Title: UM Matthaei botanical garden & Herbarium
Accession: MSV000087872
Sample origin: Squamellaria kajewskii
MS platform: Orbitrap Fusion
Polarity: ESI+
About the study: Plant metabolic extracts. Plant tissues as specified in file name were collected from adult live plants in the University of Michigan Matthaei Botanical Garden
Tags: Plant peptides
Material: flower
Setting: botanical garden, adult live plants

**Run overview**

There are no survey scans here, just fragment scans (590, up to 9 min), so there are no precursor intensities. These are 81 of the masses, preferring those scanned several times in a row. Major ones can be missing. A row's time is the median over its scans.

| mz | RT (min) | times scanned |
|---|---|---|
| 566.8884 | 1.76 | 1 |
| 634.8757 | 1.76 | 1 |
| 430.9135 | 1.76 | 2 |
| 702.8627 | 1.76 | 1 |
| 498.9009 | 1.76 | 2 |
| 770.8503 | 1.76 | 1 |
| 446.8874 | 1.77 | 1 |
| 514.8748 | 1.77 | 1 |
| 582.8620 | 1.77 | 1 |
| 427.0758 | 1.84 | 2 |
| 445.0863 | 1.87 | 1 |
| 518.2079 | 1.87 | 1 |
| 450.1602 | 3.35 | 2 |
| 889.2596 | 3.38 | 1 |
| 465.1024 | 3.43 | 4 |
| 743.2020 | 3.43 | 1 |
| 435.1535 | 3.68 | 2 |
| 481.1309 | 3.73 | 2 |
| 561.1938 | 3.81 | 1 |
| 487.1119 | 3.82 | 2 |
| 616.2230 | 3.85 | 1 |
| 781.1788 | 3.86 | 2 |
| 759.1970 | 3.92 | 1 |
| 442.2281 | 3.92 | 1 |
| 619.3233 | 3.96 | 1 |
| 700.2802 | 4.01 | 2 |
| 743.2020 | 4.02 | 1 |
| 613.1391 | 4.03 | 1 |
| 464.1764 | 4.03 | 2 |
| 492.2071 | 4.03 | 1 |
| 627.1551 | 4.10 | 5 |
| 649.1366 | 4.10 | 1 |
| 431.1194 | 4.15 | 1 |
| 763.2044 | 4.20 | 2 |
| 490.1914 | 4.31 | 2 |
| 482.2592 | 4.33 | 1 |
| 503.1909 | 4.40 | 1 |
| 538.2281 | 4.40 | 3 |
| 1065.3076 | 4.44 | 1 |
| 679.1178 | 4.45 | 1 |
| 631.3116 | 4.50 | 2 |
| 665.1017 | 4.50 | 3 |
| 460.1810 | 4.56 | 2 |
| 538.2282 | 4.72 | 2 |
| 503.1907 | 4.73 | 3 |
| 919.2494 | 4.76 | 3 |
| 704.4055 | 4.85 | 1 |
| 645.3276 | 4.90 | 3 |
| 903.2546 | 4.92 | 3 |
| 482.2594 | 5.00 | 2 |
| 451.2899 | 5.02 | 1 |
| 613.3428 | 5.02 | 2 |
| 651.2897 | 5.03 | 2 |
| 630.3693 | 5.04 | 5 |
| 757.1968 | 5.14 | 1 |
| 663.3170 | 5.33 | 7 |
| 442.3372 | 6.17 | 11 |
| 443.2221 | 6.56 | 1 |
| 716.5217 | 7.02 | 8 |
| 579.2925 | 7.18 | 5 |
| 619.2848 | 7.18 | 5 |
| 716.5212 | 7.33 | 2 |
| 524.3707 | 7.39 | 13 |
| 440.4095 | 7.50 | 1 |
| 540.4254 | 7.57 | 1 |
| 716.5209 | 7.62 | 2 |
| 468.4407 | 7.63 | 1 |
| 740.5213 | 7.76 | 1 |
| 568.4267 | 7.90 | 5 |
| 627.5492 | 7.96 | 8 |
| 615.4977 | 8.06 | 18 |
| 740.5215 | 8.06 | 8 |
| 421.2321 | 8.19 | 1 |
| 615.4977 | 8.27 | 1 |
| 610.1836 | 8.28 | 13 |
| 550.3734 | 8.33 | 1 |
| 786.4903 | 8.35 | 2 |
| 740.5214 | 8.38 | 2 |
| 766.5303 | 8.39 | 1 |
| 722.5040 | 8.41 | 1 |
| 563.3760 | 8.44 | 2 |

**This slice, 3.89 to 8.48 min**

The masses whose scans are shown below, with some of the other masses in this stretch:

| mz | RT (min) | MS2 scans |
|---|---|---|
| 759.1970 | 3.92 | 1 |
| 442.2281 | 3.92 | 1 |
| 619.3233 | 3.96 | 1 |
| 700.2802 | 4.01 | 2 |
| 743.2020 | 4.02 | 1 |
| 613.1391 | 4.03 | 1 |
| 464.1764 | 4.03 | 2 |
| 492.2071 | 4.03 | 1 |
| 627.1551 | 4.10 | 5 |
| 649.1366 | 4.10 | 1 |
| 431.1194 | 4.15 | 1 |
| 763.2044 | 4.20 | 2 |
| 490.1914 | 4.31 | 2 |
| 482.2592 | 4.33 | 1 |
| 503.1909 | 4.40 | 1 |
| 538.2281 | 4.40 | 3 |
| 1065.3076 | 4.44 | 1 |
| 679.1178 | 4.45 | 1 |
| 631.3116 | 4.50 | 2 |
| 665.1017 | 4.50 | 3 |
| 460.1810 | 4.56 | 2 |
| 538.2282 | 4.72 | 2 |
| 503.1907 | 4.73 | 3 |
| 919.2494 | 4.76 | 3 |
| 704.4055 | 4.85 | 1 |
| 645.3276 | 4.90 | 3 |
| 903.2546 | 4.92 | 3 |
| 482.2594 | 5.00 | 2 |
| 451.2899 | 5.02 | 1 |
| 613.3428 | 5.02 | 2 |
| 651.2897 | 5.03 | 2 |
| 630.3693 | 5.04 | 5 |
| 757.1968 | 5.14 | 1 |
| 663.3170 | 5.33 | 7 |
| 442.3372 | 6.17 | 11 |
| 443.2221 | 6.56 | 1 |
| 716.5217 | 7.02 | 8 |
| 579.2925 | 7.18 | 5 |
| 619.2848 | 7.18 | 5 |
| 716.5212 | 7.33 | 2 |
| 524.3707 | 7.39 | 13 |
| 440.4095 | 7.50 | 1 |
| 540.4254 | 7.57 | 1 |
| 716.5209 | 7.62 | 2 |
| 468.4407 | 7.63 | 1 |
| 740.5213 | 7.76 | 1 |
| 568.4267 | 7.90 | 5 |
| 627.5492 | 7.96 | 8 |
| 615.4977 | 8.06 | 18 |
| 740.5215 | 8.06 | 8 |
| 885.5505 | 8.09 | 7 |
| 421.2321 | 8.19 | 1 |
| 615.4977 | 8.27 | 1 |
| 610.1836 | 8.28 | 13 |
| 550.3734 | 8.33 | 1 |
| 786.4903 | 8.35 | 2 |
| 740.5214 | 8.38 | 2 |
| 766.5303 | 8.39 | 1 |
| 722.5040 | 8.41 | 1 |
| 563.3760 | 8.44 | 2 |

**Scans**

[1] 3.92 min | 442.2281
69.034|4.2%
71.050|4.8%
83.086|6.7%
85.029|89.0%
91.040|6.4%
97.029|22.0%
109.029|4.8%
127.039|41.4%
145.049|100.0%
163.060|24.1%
Ion C18H36NO11+, likely [M+NH4]+ of C18H32O11; structure open. Estimated probability 0.99. Likely class: Fatty Acyls.
Fragment ions:
69.034: C4H5O+
71.050: C4H7O+
83.086: C6H11+
85.029: C4H5O2+
91.040: C3H7O3+
97.029: C5H5O2+
109.029: C6H5O2+
127.039: C6H7O3+
145.049: C6H9O4+
163.060: C6H11O5+

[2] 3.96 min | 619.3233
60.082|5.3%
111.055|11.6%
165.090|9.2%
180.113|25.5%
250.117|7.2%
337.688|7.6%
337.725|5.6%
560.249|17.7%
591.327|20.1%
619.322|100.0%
Neutral losses: C3H9N to 560.249. Fragments with one fitting formula: 111.055 C5H7N2O+, 60.082 C3H10N+.

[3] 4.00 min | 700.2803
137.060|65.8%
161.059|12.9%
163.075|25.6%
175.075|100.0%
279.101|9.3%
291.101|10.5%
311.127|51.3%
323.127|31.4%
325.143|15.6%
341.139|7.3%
[M+NH4]+ of C32H42O16; a weak lead is COc1cc(C2Oc3c(OC)cc(C=CCOC4OC(CO)C(O)C(O)C4O)cc3C2CO)ccc1OC1OC(CO)C(O)C(O)C1O or something close to it. Estimated probability 0.53. Likely class: 2-arylbenzofuran flavonoids.
Fragment ions:
137.060: C8H9O2+
161.059: C10H9O2+
163.075: C10H11O2+
175.075: C11H11O2+
279.101: C18H15O3+
291.101: C19H15O3+
311.127: C19H19O4+
323.127: C20H19O4+
325.143: C20H21O4+
341.139: C20H21O5+

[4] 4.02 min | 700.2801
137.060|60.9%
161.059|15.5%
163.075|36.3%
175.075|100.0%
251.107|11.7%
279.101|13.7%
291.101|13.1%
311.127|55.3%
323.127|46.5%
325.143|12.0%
[M+NH4]+ of C32H42O16; a weak lead is COc1cc(C2Oc3c(OC)cc(C=CCOC4OC(CO)C(O)C(O)C4O)cc3C2CO)ccc1OC1OC(CO)C(O)C(O)C1O or something close to it. Estimated probability 0.52. Likely class: 2-arylbenzofuran flavonoids.
Fragment ions:
137.060: C8H9O2+
161.059: C10H9O2+
163.075: C10H11O2+
175.075: C11H11O2+
251.107: C17H15O2+
279.101: C18H15O3+
291.101: C19H15O3+
311.127: C19H19O4+
323.127: C20H19O4+
325.143: C20H21O4+

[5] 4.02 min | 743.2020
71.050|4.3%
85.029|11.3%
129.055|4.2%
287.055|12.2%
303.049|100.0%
Composition C32H39O20+; not identified further. Estimated probability 1.00. Likely class: Flavonoids.
Fragment ions:
71.050: C4H7O+
85.029: C4H5O2+
129.055: C6H9O3+
287.055: C15H11O6+
303.049: C15H11O7+

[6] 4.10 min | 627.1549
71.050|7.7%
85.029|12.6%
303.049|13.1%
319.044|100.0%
Composition C27H31O17+; not identified further. Estimated probability 1.00. Likely class: Flavonoids.
Fragment ions:
71.050: C4H7O+
85.029: C4H5O2+
303.049: C15H11O7+
319.044: C15H11O8+

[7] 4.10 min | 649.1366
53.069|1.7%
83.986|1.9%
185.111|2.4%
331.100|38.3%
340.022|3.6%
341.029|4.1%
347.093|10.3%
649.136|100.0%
Likely myricetin-3-rutinoside, CC1OC(OCC2OC(Oc3c(-c4cc(O)c(O)c(O)c4)oc4cc(O)cc(O)c4c3=O)C(O)C(O)C2O)C(O)C(O)C1O or a close isomer (C27H30O17, [M+Na]+). Estimated probability 0.83. Likely class: Flavonoids.
Fragment ions:
331.100: C12H20NaO9+
347.093: C21H15O5+
649.136: C27H30NaO17+ precursor
Ranked candidates for C27H30O17 [M+Na]+:
myricetin-3-rutinoside, CC1OC(OCC2OC(Oc3c(-c4cc(O)c(O)c(O)c4)oc4cc(O)cc(O)c4c3=O)C(O)C(O)C2O)C(O)C(O)C1O (16%)
something else (84%)

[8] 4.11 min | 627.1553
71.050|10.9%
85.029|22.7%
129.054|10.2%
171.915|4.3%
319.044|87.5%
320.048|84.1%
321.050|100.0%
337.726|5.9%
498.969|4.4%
Comes out with scan 7, and together they fit one molecule, C27H30O17, as [M+Na]+ there and [M+H]+ here. The ion is then C27H31O17+.
Fragment ions:
71.050: C4H7O+
85.029: C4H5O2+
129.054: C6H9O3+
319.044: C15H11O8+

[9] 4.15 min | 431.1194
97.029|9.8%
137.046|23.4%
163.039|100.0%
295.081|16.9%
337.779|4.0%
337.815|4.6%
Ion C19H19N4O8+, likely [M+H]+ of C19H18N4O8; structure open. Estimated probability 0.99.
Fragment ions:
97.029: C5H5O2+
163.039: C9H7O3+
295.081: C14H15O7+

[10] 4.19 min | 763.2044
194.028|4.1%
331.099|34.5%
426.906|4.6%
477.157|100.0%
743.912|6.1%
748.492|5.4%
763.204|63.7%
Ion C33H40NaO19+, likely [M+Na]+ of C33H40O19; structure open. Estimated probability 0.80. Likely class: Flavonoids.
Fragment ions:
331.099: C12H20NaO9+
763.204: C33H40NaO19+ precursor
Ranked candidates for C33H40O19 [M+Na]+:
CC1OC(OCC2OC(Oc3c(-c4ccc(O)cc4)oc4cc(O)cc(O)c4c3=O)C(O)C(OC3OC(C)C(O)C(O)C3O)C2O)C(O)C(O)C1O (22%)
Clitorin, CC1OC(OCC2OC(Oc3c(-c4ccc(O)cc4)oc4cc(O)cc(O)c4c3=O)C(OC3OC(C)C(O)C(O)C3O)C(O)C2O)C(O)C(O)C1O (12%)
CC1OC(Oc2c(-c3ccc(O)cc3)oc3cc(O)cc(O)c3c2=O)C(OC2OC(CC3OC(CO)C(O)C(O)C3O)C(O)C(O)C2O)C(O)C1O (6%)
CC1OC(Oc2c(-c3ccc(O)cc3)oc3cc(O)cc(O)c3c2=O)C(OC2OC(C)C(OC3OC(CO)C(O)C(O)C3O)C(O)C2O)C(O)C1O (in silico) (3%)
something else (57%)

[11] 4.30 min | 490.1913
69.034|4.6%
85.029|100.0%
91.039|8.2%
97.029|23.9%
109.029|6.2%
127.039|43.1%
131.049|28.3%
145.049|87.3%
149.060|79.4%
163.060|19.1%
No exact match. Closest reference: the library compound, C=CCc1ccc(OC2OC(COC3OC(CO)C(O)C(O)C3O)C(O)C(O)C2O)c(O)c1 ([M+NH4]+ 492.2076), shifted by -2.0157 (-H2). (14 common, 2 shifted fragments) Likely C21H28O12, observed as [M+NH4]+. Treat the relationship as a lead only.
Fragment ions:
69.034: C4H5O+
85.029: C4H5O2+
91.039: C3H7O3+
97.029: C5H5O2+
109.029: C6H5O2+
127.039: C6H7O3+
131.049: C9H7O+
145.049: C6H9O4+
149.060: C9H9O2+
163.060: C6H11O5+

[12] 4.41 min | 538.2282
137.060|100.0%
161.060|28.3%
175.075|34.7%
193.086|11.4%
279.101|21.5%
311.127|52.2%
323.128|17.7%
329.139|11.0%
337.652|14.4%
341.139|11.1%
Likely Dehydrodiconiferyl alcohol 4-O-beta-D-glucopyranoside, COc1cc(C2Oc3c(OC)cc(C=CCO)cc3C2CO)ccc1OC1OC(CO)C(O)C(O)C1O or a close isomer (C26H32O11, [M+NH4]+). Estimated probability 0.85. Likely class: 2-arylbenzofuran flavonoids.
Fragment ions:
137.060: C8H9O2+
161.060: C10H9O2+
175.075: C11H11O2+
193.086: C11H13O3+
279.101: C18H15O3+
311.127: C19H19O4+
329.139: C19H21O5+
341.139: C20H21O5+

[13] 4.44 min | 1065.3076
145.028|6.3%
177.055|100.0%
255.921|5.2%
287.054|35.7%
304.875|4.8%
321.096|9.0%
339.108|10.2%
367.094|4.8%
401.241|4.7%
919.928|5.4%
Ion C48H57O27+, likely [M+H]+ of C48H56O27; structure open. Estimated probability 0.93. Likely class: Flavonoids.
Fragment ions:
145.028: C9H5O2+
177.055: C10H9O3+
287.054: C15H11O6+
321.096: C16H17O7+
339.108: C16H19O8+

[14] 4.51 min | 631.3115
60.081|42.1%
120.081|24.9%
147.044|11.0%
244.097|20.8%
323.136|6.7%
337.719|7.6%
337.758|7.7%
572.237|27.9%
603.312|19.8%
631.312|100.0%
Neutral losses: C3H9N to 572.237. Fragments with one fitting formula: 120.081 C8H10N+, 60.081 C3H10N+. Commonly read as 120.081 (phenylalanine immonium), though other structures fit.

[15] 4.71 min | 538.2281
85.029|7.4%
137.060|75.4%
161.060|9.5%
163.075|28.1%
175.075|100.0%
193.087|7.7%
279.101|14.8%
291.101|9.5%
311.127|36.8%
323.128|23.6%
[M+NH4]+ of C26H32O11; a weak lead is COc1cc(C2Oc3c(OC)cc(C=CCO)cc3C2COC2OC(CO)C(O)C(O)C2O)ccc1O or something close to it. Estimated probability 0.52. Likely class: 2-arylbenzofuran flavonoids.
Fragment ions:
85.029: C4H5O2+
137.060: C8H9O2+
161.060: C10H9O2+
163.075: C10H11O2+
175.075: C11H11O2+
193.087: C11H13O3+
279.101: C18H15O3+
291.101: C19H15O3+
311.127: C19H19O4+

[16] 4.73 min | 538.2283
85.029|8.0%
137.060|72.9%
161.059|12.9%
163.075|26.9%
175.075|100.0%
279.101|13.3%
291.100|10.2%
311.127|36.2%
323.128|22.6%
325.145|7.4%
[M+NH4]+ of C26H32O11; a weak lead is COc1cc(C2Oc3c(OC)cc(C=CCO)cc3C2COC2OC(CO)C(O)C(O)C2O)ccc1O or something close to it. Estimated probability 0.52. Likely class: 2-arylbenzofuran flavonoids.
Fragment ions:
85.029: C4H5O2+
137.060: C8H9O2+
161.059: C10H9O2+
163.075: C10H11O2+
175.075: C11H11O2+
279.101: C18H15O3+
311.127: C19H19O4+
325.145: C20H21O4+

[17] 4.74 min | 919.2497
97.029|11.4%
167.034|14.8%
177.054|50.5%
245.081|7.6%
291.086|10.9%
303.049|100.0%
Composition C42H47O23+; not identified further. Estimated probability 1.00. Likely class: Flavonoids.
Fragment ions:
97.029: C5H5O2+
167.034: C8H7O4+
177.054: C10H9O3+
245.081: C14H13O4+
291.086: C15H15O6+
303.049: C15H11O7+

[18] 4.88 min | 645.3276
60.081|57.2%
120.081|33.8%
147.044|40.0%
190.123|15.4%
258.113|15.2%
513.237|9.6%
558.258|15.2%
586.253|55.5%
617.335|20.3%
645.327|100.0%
Ion formula probably C36H45N4O7+. A better scan would help confirm this. Estimated probability 0.76.
Fragment ions:
60.081: C3H10N+
120.081: C8H10N+
147.044: C9H7O2+
190.123: C12H16NO+
258.113: C15H16NO3+
558.258: C32H36N3O6+
586.253: C33H36N3O7+
617.335: C35H45N4O6+
645.327: C36H45N4O7+ precursor

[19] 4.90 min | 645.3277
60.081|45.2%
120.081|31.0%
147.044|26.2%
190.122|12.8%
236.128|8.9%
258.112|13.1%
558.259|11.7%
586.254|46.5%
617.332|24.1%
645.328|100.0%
Ion formula probably C36H45N4O7+. A better scan would help confirm this. Estimated probability 0.76.
Fragment ions:
60.081: C3H10N+
120.081: C8H10N+
147.044: C9H7O2+
190.122: C12H16NO+
236.128: C13H18NO3+
558.259: C32H36N3O6+
586.254: C33H36N3O7+
617.332: C35H45N4O6+
645.328: C36H45N4O7+ precursor

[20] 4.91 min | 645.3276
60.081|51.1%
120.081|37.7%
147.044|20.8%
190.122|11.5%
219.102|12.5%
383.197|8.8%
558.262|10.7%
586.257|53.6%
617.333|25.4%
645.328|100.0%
Ion formula probably C36H45N4O7+. A better scan would help confirm this. Estimated probability 0.76.
Fragment ions:
60.081: C3H10N+
120.081: C8H10N+
147.044: C9H7O2+
190.122: C12H16NO+
219.102: C13H15O3+
383.197: C22H27N2O4+
558.262: C32H36N3O6+
586.257: C33H36N3O7+
617.333: C35H45N4O6+
645.328: C36H45N4O7+ precursor

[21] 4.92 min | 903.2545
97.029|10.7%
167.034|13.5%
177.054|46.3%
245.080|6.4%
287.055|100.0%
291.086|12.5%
Composition C42H47O22+; not identified further. Estimated probability 0.97. Likely class: Flavonoids.
Fragment ions:
97.029: C5H5O2+
167.034: C8H7O4+
177.054: C10H9O3+
287.055: C15H11O6+
291.086: C15H15O6+

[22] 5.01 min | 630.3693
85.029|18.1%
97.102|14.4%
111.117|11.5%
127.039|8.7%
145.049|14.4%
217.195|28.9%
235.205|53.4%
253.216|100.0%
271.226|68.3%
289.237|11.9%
[M+NH4]+ of C28H52O14; a weak lead is O=C(O)CCCCCCCCCCCCCC(O)COC1OC(CO)C(OC2OC(CO)C(O)C(O)C2O)C(O)C1O or something close to it. Estimated probability 0.51.
Fragment ions:
85.029: C4H5O2+
97.102: C7H13+
111.117: C8H15+
127.039: C6H7O3+
145.049: C6H9O4+
217.195: C16H25+
235.205: C16H27O+
253.216: C16H29O2+
271.226: C16H31O3+
289.237: C16H33O4+

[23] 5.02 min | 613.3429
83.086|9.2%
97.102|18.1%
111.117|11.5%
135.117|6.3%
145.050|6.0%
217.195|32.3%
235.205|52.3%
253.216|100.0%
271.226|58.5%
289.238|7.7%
Appears at about the same time as scan 22, and the two masses fit one molecule, C28H52O14, as [M+NH4]+ there and [M+H]+ here. That would make the ion C28H53O14+.
Fragment ions:
83.086: C6H11+
97.102: C7H13+
111.117: C8H15+
135.117: C10H15+
145.050: C6H9O4+
217.195: C16H25+
235.205: C16H27O+
253.216: C16H29O2+
271.226: C16H31O3+
289.238: C16H33O4+

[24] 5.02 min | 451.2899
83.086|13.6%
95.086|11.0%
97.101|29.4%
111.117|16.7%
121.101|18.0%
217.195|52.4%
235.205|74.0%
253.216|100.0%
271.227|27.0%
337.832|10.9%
Ion C22H43O9+, likely [M+H]+ of C22H42O9; structure open. Estimated probability 0.96.
Fragment ions:
83.086: C6H11+
95.086: C7H11+
97.101: C7H13+
111.117: C8H15+
121.101: C9H13+
217.195: C16H25+
235.205: C16H27O+
253.216: C16H29O2+
271.227: C16H31O3+

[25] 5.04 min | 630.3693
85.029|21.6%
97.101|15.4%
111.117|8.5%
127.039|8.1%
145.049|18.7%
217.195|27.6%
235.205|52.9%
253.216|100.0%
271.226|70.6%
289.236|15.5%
[M+NH4]+ of C28H52O14; a weak lead is O=C(O)CCCCCCCCCCCCCC(O)COC1OC(CO)C(OC2OC(CO)C(O)C(O)C2O)C(O)C1O or something close to it. Estimated probability 0.51.
Fragment ions:
85.029: C4H5O2+
97.101: C7H13+
111.117: C8H15+
127.039: C6H7O3+
145.049: C6H9O4+
217.195: C16H25+
235.205: C16H27O+
253.216: C16H29O2+
271.226: C16H31O3+
289.236: C16H33O4+

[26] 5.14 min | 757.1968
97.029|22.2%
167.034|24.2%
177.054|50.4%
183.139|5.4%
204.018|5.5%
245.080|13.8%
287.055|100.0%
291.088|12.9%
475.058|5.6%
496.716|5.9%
[M+H]+ of C36H36O18; a weak lead is COc1cc(C=CC(=O)OCC2(O)COC(OC3C(Oc4cc(O)c5c(=O)cc(-c6ccc(O)c(O)c6)oc5c4)OC(CO)C(O)C3O)C2O)ccc1O or something close to it. Estimated probability 0.50. Likely class: Flavonoids.
Fragment ions:
97.029: C5H5O2+
167.034: C8H7O4+
177.054: C10H9O3+
287.055: C15H11O6+
291.088: C15H15O6+
475.058: C14H19O18+
Ranked candidates for C36H36O18 [M+H]+:
COc1cc(C=CC(=O)OCC2(O)COC(OC3C(Oc4cc(O)c5c(=O)cc(-c6ccc(O)c(O)c6)oc5c4)OC(CO)C(O)C3O)C2O)ccc1O (27%)
something else (73%)

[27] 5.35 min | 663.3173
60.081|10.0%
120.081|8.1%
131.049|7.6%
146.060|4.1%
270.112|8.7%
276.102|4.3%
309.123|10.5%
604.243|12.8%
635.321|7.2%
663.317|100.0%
Ion formula probably C39H43N4O6+. Estimated probability 0.70.
Fragment ions:
60.081: C3H10N+
120.081: C8H10N+
131.049: C9H7O+
146.060: C9H8NO+
270.112: C16H16NO3+
276.102: C18H14NO2+
309.123: C18H17N2O3+
604.243: C36H34N3O6+
635.321: C38H43N4O5+
663.317: C39H43N4O6+ precursor
Ranked candidates for C39H42N4O6 [M+H]+:
C[N+](C)(C)C(Cc1ccccc1)C(=O)NC1C(O)=NC(Cc2ccccc2)C(O)=NC(C(=O)[O-])Cc2ccc(cc2)OC1c1ccccc1 (in silico) (15%)
something else (85%)

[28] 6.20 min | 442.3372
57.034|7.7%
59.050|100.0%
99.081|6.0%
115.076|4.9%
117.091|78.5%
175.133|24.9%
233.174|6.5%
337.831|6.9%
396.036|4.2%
Likely PPG (7), CC(O)COC(C)COC(C)COC(C)COC(C)COC(C)COC(C)CO (C21H44O8, [M+NH4]+). Estimated probability 0.85. Likely class: Organooxygen compounds.
Fragment ions:
57.034: C3H5O+
59.050: C3H7O+
99.081: C6H11O+
115.076: C6H11O2+
117.091: C6H13O2+
175.133: C9H19O3+
233.174: C12H25O4+
Ranked candidates for C21H44O8 [M+NH4]+:
PPG (7), CC(O)COC(C)COC(C)COC(C)COC(C)COC(C)COC(C)CO (85%)
CC(O)COCC(C)OCC(C)OCC(C)OCC(C)OCC(C)OCC(C)O (3%)
something else (12%)

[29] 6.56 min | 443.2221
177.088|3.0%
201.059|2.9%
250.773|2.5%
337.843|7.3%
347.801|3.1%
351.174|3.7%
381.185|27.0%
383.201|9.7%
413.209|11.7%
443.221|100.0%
Ion formula probably C16H32N6NaO7+. Estimated probability 0.66.
Fragment ions:
201.059: C4H10N4NaO4+
351.174: C13H24N6NaO4+
381.185: C14H26N6NaO5+
383.201: C14H28N6NaO5+
443.221: C16H32N6NaO7+ precursor

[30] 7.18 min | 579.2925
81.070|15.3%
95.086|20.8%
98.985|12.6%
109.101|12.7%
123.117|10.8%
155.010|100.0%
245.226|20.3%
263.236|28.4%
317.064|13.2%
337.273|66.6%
Ion formula probably C27H48O11P+. Estimated probability 0.81. Likely class: Glycerophospholipids.
Fragment ions:
81.070: C6H9+
95.086: C7H11+
98.985: H4O4P+
109.101: C8H13+
123.117: C9H15+
155.010: C3H8O5P+
245.226: C18H29+
263.236: C18H31O+
317.064: C9H18O10P+
337.273: C21H37O3+

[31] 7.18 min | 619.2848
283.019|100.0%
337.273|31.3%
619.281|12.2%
[M+Na]+ of LPI 18:2, C27H49O12P. Estimated probability 0.91.
Fragment ions:
283.019: C6H13NaO9P+
619.281: C27H49NaO12P+ precursor

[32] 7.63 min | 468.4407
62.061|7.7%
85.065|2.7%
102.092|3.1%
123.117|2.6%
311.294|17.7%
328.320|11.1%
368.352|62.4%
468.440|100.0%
Likely CCCCCCCCCCCCCCCCCC(=O)OCCN1C(C)(C)CC(O)CC1(C)C or a close isomer (C29H57NO3, [M+H]+). Estimated probability 0.71. Likely class: Fatty Acyls.
Fragment ions:
62.061: C2H8NO+
85.065: C5H9O+
102.092: C5H12NO+
123.117: C9H15+
311.294: C20H39O2+
328.320: C20H42NO2+
368.352: C23H46NO2+
468.440: C29H58NO3+ precursor

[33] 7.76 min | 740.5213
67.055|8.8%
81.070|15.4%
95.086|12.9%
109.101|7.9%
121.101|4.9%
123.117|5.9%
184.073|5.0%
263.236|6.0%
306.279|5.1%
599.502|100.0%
Composition C41H75NO8P+; not identified further. Estimated probability 1.00. Likely class: Glycerophospholipids.
Fragment ions:
67.055: C5H7+
81.070: C6H9+
95.086: C7H11+
109.101: C8H13+
121.101: C9H13+
123.117: C9H15+
184.073: C5H15NO4P+
263.236: C18H31O+
306.279: C20H36NO+
599.502: C39H67O4+

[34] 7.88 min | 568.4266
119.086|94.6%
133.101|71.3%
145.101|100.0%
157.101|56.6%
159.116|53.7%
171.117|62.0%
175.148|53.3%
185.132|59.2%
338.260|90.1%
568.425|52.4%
Fragments with one fitting formula: 171.117 C13H15+, 159.116 C12H15+, 157.101 C12H13+, 145.101 C11H13+, 133.101 C10H13+, 119.086 C9H11+. Formula candidates: C38H54N3O+, score 0.15.

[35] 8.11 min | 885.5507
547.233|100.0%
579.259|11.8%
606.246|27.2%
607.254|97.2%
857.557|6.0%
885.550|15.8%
[M+H]+ of C55H72N4O6; a weak lead is Pheophytin-b, C=Cc1c(C)c2cc3nc(c4c5[nH]c(cc6nc(cc1[nH]2)C(C=O)=C6CC)c(C)c5C(=O)C4C(=O)OC)C(CCC(=O)OCC=C(C)CCCC(C)CCCC(C)CCCC(C)C)C3C or something close to it. Estimated probability 0.67. Likely class: Tetrapyrroles and derivatives.
Fragment ions:
547.233: C33H31N4O4+
579.259: C34H35N4O5+
606.246: C35H34N4O6+•
607.254: C35H35N4O6+
857.557: C54H73N4O5+
885.550: C55H73N4O6+ precursor

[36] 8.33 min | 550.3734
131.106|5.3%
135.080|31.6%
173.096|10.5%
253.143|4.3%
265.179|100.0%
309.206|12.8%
Tentatively CCCCOCCOCC(O)COc1ccc(C(C)(C)c2ccc(OCC(O)COCCCC)cc2)cc1 (C31H48O7, [M+NH4]+). Estimated probability 0.65. Likely class: Benzene and substituted derivatives.
Fragment ions:
131.106: C7H15O2+
135.080: C9H11O+
173.096: C12H13O+
253.143: C14H21O4+
265.179: C16H25O3+
309.206: C18H29O4+
Ranked candidates for C31H48O7 [M+NH4]+:
CCCCOCCOCC(O)COc1ccc(C(C)(C)c2ccc(OCC(O)COCCCC)cc2)cc1 (65%)
CC(C)COCCOCC(O)COc1ccc(C(C)(C)c2ccc(OCC(O)COCC(C)C)cc2)cc1 (in silico) (3%)
something else (32%)

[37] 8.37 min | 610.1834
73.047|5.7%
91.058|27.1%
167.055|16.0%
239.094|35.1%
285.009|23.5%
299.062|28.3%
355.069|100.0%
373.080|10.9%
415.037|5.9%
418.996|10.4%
Reads as siloxane background ion. Estimated probability 0.95.

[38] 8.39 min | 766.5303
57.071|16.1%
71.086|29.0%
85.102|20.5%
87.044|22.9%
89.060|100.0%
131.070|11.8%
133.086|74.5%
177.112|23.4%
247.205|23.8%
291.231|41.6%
[M+NH4]+ of C39H72O13; a weak lead is CCCCCCCCCc1ccc(OCCOCCOCCOCCOCCOCCOCCOCCOCCOCCOCCOCCO)cc1 or something close to it. Estimated probability 0.53. Likely class: Phenol ethers.
Fragment ions:
57.071: C4H9+
71.086: C5H11+
85.102: C6H13+
87.044: C4H7O2+
89.060: C4H9O2+
131.070: C6H11O3+
133.086: C6H13O3+
177.112: C8H17O4+
247.205: C17H27O+
291.231: C19H31O2+
Ranked candidates for C39H72O13 [M+NH4]+:
CCCCCCCCCc1ccc(OCCOCCOCCOCCOCCOCCOCCOCCOCCOCCOCCOCCO)cc1 (34%)
CCCCCCC(C)(C)c1ccc(OCCOCCOCCOCCOCCOCCOCCOCCOCCOCCOCCOCCO)cc1 (10%)
CCC(C)CCC(CC)c1ccc(OCCOCCOCCOCCOCCOCCOCCOCCOCCOCCOCCOCCO)cc1 (6%)
CCCCC(CCCC)c1ccc(OCCOCCOCCOCCOCCOCCOCCOCCOCCOCCOCCOCCO)cc1 (3%)
something else (47%)

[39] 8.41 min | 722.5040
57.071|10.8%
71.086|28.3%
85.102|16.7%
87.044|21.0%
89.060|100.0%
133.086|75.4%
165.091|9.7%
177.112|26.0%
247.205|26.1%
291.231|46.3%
[M+NH4]+ of C37H68O12; a weak lead is CCCCCCCCCc1ccc(OCCOCCOCCOCCOCCOCCOCCOCCOCCOCCOCCO)cc1 or something close to it. Estimated probability 0.53. Likely class: Phenol ethers.
Fragment ions:
57.071: C4H9+
71.086: C5H11+
85.102: C6H13+
87.044: C4H7O2+
89.060: C4H9O2+
133.086: C6H13O3+
165.091: C10H13O2+
177.112: C8H17O4+
247.205: C17H27O+
291.231: C19H31O2+
Ranked candidates for C37H68O12 [M+NH4]+:
CCCCCCCCCc1ccc(OCCOCCOCCOCCOCCOCCOCCOCCOCCOCCOCCO)cc1 (37%)
CCCCCCC(C)(C)c1ccc(OCCOCCOCCOCCOCCOCCOCCOCCOCCOCCOCCO)cc1 (11%)
CCC(C)CCC(CC)c1ccc(OCCOCCOCCOCCOCCOCCOCCOCCOCCOCCOCCO)cc1 (6%)
something else (46%)

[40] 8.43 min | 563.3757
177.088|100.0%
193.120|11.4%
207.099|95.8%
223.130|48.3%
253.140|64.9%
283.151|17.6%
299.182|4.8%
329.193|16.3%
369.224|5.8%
Formula candidates: C27H56NaO10+, score 0.37.

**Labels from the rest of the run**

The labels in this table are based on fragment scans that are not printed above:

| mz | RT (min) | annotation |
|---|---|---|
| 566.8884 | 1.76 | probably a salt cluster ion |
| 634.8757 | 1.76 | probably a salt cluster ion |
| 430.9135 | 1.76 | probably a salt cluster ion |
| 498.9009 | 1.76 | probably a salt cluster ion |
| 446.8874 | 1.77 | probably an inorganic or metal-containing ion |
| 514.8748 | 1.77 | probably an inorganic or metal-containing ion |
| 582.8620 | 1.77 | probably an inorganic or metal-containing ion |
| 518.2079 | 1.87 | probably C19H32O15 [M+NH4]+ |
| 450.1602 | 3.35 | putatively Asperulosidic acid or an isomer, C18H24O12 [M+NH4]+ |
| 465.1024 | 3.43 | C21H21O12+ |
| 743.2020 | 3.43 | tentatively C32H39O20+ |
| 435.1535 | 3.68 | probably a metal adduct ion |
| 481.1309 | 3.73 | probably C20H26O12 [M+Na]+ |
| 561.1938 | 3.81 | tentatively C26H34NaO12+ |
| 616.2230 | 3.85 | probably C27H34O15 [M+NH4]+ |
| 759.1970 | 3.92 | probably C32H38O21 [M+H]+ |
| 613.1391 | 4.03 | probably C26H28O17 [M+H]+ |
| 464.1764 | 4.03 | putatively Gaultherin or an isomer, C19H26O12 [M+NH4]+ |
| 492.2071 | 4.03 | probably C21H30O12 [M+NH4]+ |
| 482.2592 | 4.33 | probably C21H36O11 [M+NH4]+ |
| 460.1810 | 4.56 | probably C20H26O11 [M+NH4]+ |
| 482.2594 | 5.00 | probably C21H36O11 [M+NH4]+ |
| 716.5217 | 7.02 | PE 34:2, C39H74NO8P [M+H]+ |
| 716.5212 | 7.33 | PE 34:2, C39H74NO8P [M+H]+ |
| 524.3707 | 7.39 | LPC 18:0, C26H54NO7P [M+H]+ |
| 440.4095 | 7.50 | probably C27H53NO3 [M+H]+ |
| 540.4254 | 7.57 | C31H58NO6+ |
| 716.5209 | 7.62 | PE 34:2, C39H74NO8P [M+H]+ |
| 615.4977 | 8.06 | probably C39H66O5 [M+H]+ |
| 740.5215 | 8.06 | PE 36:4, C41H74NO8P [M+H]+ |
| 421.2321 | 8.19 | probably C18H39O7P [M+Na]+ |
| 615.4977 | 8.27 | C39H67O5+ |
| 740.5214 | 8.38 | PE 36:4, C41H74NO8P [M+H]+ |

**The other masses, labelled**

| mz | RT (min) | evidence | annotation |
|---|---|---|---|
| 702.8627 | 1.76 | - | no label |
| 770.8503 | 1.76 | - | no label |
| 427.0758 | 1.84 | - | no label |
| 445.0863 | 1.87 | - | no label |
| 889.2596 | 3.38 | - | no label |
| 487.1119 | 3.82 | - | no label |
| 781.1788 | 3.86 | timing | probably [M+Na]+ of the molecule that gives 759.1970 (C32H38O21) |
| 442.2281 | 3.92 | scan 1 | probably C18H32O11 [M+NH4]+ |
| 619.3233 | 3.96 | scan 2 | no label |
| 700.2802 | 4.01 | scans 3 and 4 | tentatively COc1cc(C2Oc3c(OC)cc(C=CCOC4OC(CO)C(O)C(O)C4O)cc3C2CO)ccc1OC1OC(CO)C(O)C(O)C1O or an isomer, C32H42O16 [M+NH4]+ |
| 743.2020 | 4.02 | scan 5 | C32H39O20+ |
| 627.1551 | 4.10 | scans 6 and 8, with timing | probably [M+H]+ of the molecule that gives 649.1366 (likely myricetin-3-rutinoside or an isomer) |
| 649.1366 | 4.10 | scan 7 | likely myricetin-3-rutinoside or an isomer, C27H30O17 [M+Na]+ |
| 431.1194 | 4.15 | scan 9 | probably C19H18N4O8 [M+H]+ |
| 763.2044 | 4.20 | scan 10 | probably C33H40O19 [M+Na]+ |
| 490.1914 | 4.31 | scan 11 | probably C21H28O12 [M+NH4]+ |
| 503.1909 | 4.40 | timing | probably [M+H-H2O]+ of the molecule that gives 538.2281 (C26H32O11) |
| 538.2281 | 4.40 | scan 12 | likely Dehydrodiconiferyl alcohol 4-O-beta-D-glucopyranoside or an isomer, C26H32O11 [M+NH4]+ |
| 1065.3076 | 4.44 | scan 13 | probably C48H56O27 [M+H]+ |
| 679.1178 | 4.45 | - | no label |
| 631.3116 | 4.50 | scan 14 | no label |
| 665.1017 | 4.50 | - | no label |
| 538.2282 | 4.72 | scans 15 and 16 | tentatively COc1cc(C2Oc3c(OC)cc(C=CCO)cc3C2COC2OC(CO)C(O)C(O)C2O)ccc1O or an isomer, C26H32O11 [M+NH4]+ |
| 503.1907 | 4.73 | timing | probably [M+H-H2O]+ of the molecule that gives 538.2282 (C26H32O11) |
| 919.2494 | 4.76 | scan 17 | C42H47O23+ |
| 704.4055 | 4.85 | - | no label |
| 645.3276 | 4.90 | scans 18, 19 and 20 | tentatively C36H45N4O7+ |
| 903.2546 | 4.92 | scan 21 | C42H47O22+ |
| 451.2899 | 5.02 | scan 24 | probably C22H42O9 [M+H]+ |
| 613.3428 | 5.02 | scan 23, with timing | probably [M+H]+ of the molecule that gives 630.3693 (C28H52O14) |
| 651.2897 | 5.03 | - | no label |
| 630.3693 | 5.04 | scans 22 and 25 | tentatively O=C(O)CCCCCCCCCCCCCC(O)COC1OC(CO)C(OC2OC(CO)C(O)C(O)C2O)C(O)C1O or an isomer, C28H52O14 [M+NH4]+ |
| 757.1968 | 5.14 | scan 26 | tentatively COc1cc(C=CC(=O)OCC2(O)COC(OC3C(Oc4cc(O)c5c(=O)cc(-c6ccc(O)c(O)c6)oc5c4)OC(CO)C(O)C3O)C2O)ccc1O or an isomer, C36H36O18 [M+H]+ |
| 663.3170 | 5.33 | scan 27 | tentatively C39H43N4O6+ |
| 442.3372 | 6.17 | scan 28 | likely PPG (7), C21H44O8 [M+NH4]+, usually a lab contaminant |
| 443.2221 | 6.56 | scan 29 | tentatively C16H32N6NaO7+ |
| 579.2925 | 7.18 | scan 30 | tentatively C27H48O11P+ |
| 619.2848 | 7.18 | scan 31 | LPI 18:2, C27H49O12P [M+Na]+ |
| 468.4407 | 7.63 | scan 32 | likely CCCCCCCCCCCCCCCCCC(=O)OCCN1C(C)(C)CC(O)CC1(C)C or an isomer, C29H57NO3 [M+H]+, usually a lab contaminant |
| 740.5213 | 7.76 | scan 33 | C41H75NO8P+ |
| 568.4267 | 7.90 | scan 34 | no label |
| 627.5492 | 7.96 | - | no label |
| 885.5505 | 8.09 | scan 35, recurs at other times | tentatively Pheophytin-b or an isomer, C55H72N4O6 [M+H]+ (perhaps background, or a peak's tail) |
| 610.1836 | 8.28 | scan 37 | probably a siloxane background ion |
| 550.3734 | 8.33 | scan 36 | tentatively CCCCOCCOCC(O)COc1ccc(C(C)(C)c2ccc(OCC(O)COCCCC)cc2)cc1, C31H48O7 [M+NH4]+, usually a lab contaminant |
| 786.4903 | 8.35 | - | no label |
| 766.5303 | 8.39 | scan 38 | tentatively CCCCCCCCCc1ccc(OCCOCCOCCOCCOCCOCCOCCOCCOCCOCCOCCOCCO)cc1 or an isomer, C39H72O13 [M+NH4]+, usually a lab contaminant |
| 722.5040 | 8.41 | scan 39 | tentatively CCCCCCCCCc1ccc(OCCOCCOCCOCCOCCOCCOCCOCCOCCOCCOCCO)cc1 or an isomer, C37H68O12 [M+NH4]+, usually a lab contaminant |
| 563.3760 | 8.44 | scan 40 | no label |

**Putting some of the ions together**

- At 3.92 min, 2 masses probably come from one molecule, C32H38O21: 759.1970 [M+H]+ and 781.1788 [M+Na]+.
- At 4.10 min, 2 masses probably come from one molecule, likely myricetin-3-rutinoside or an isomer (C27H30O17): 649.1366 [M+Na]+ and 627.1551 [M+H]+.
- At 4.40 min, 2 masses probably come from one molecule, likely Dehydrodiconiferyl alcohol 4-O-beta-D-glucopyranoside or an isomer (C26H32O11): 538.2281 [M+NH4]+ and 503.1909 [M+H-H2O]+.
- At 4.72 min, 2 masses probably come from one molecule, tentatively COc1cc(C2Oc3c(OC)cc(C=CCO)cc3C2COC2OC(CO)C(O)C(O)C2O)ccc1O or an isomer (C26H32O11): 538.2282 [M+NH4]+ and 503.1907 [M+H-H2O]+.
- At 5.04 min, 2 masses probably come from one molecule, tentatively O=C(O)CCCCCCCCCCCCCC(O)COC1OC(CO)C(OC2OC(CO)C(O)C(O)C2O)C(O)C1O or an isomer (C28H52O14): 630.3693 [M+NH4]+ and 613.3428 [M+H]+.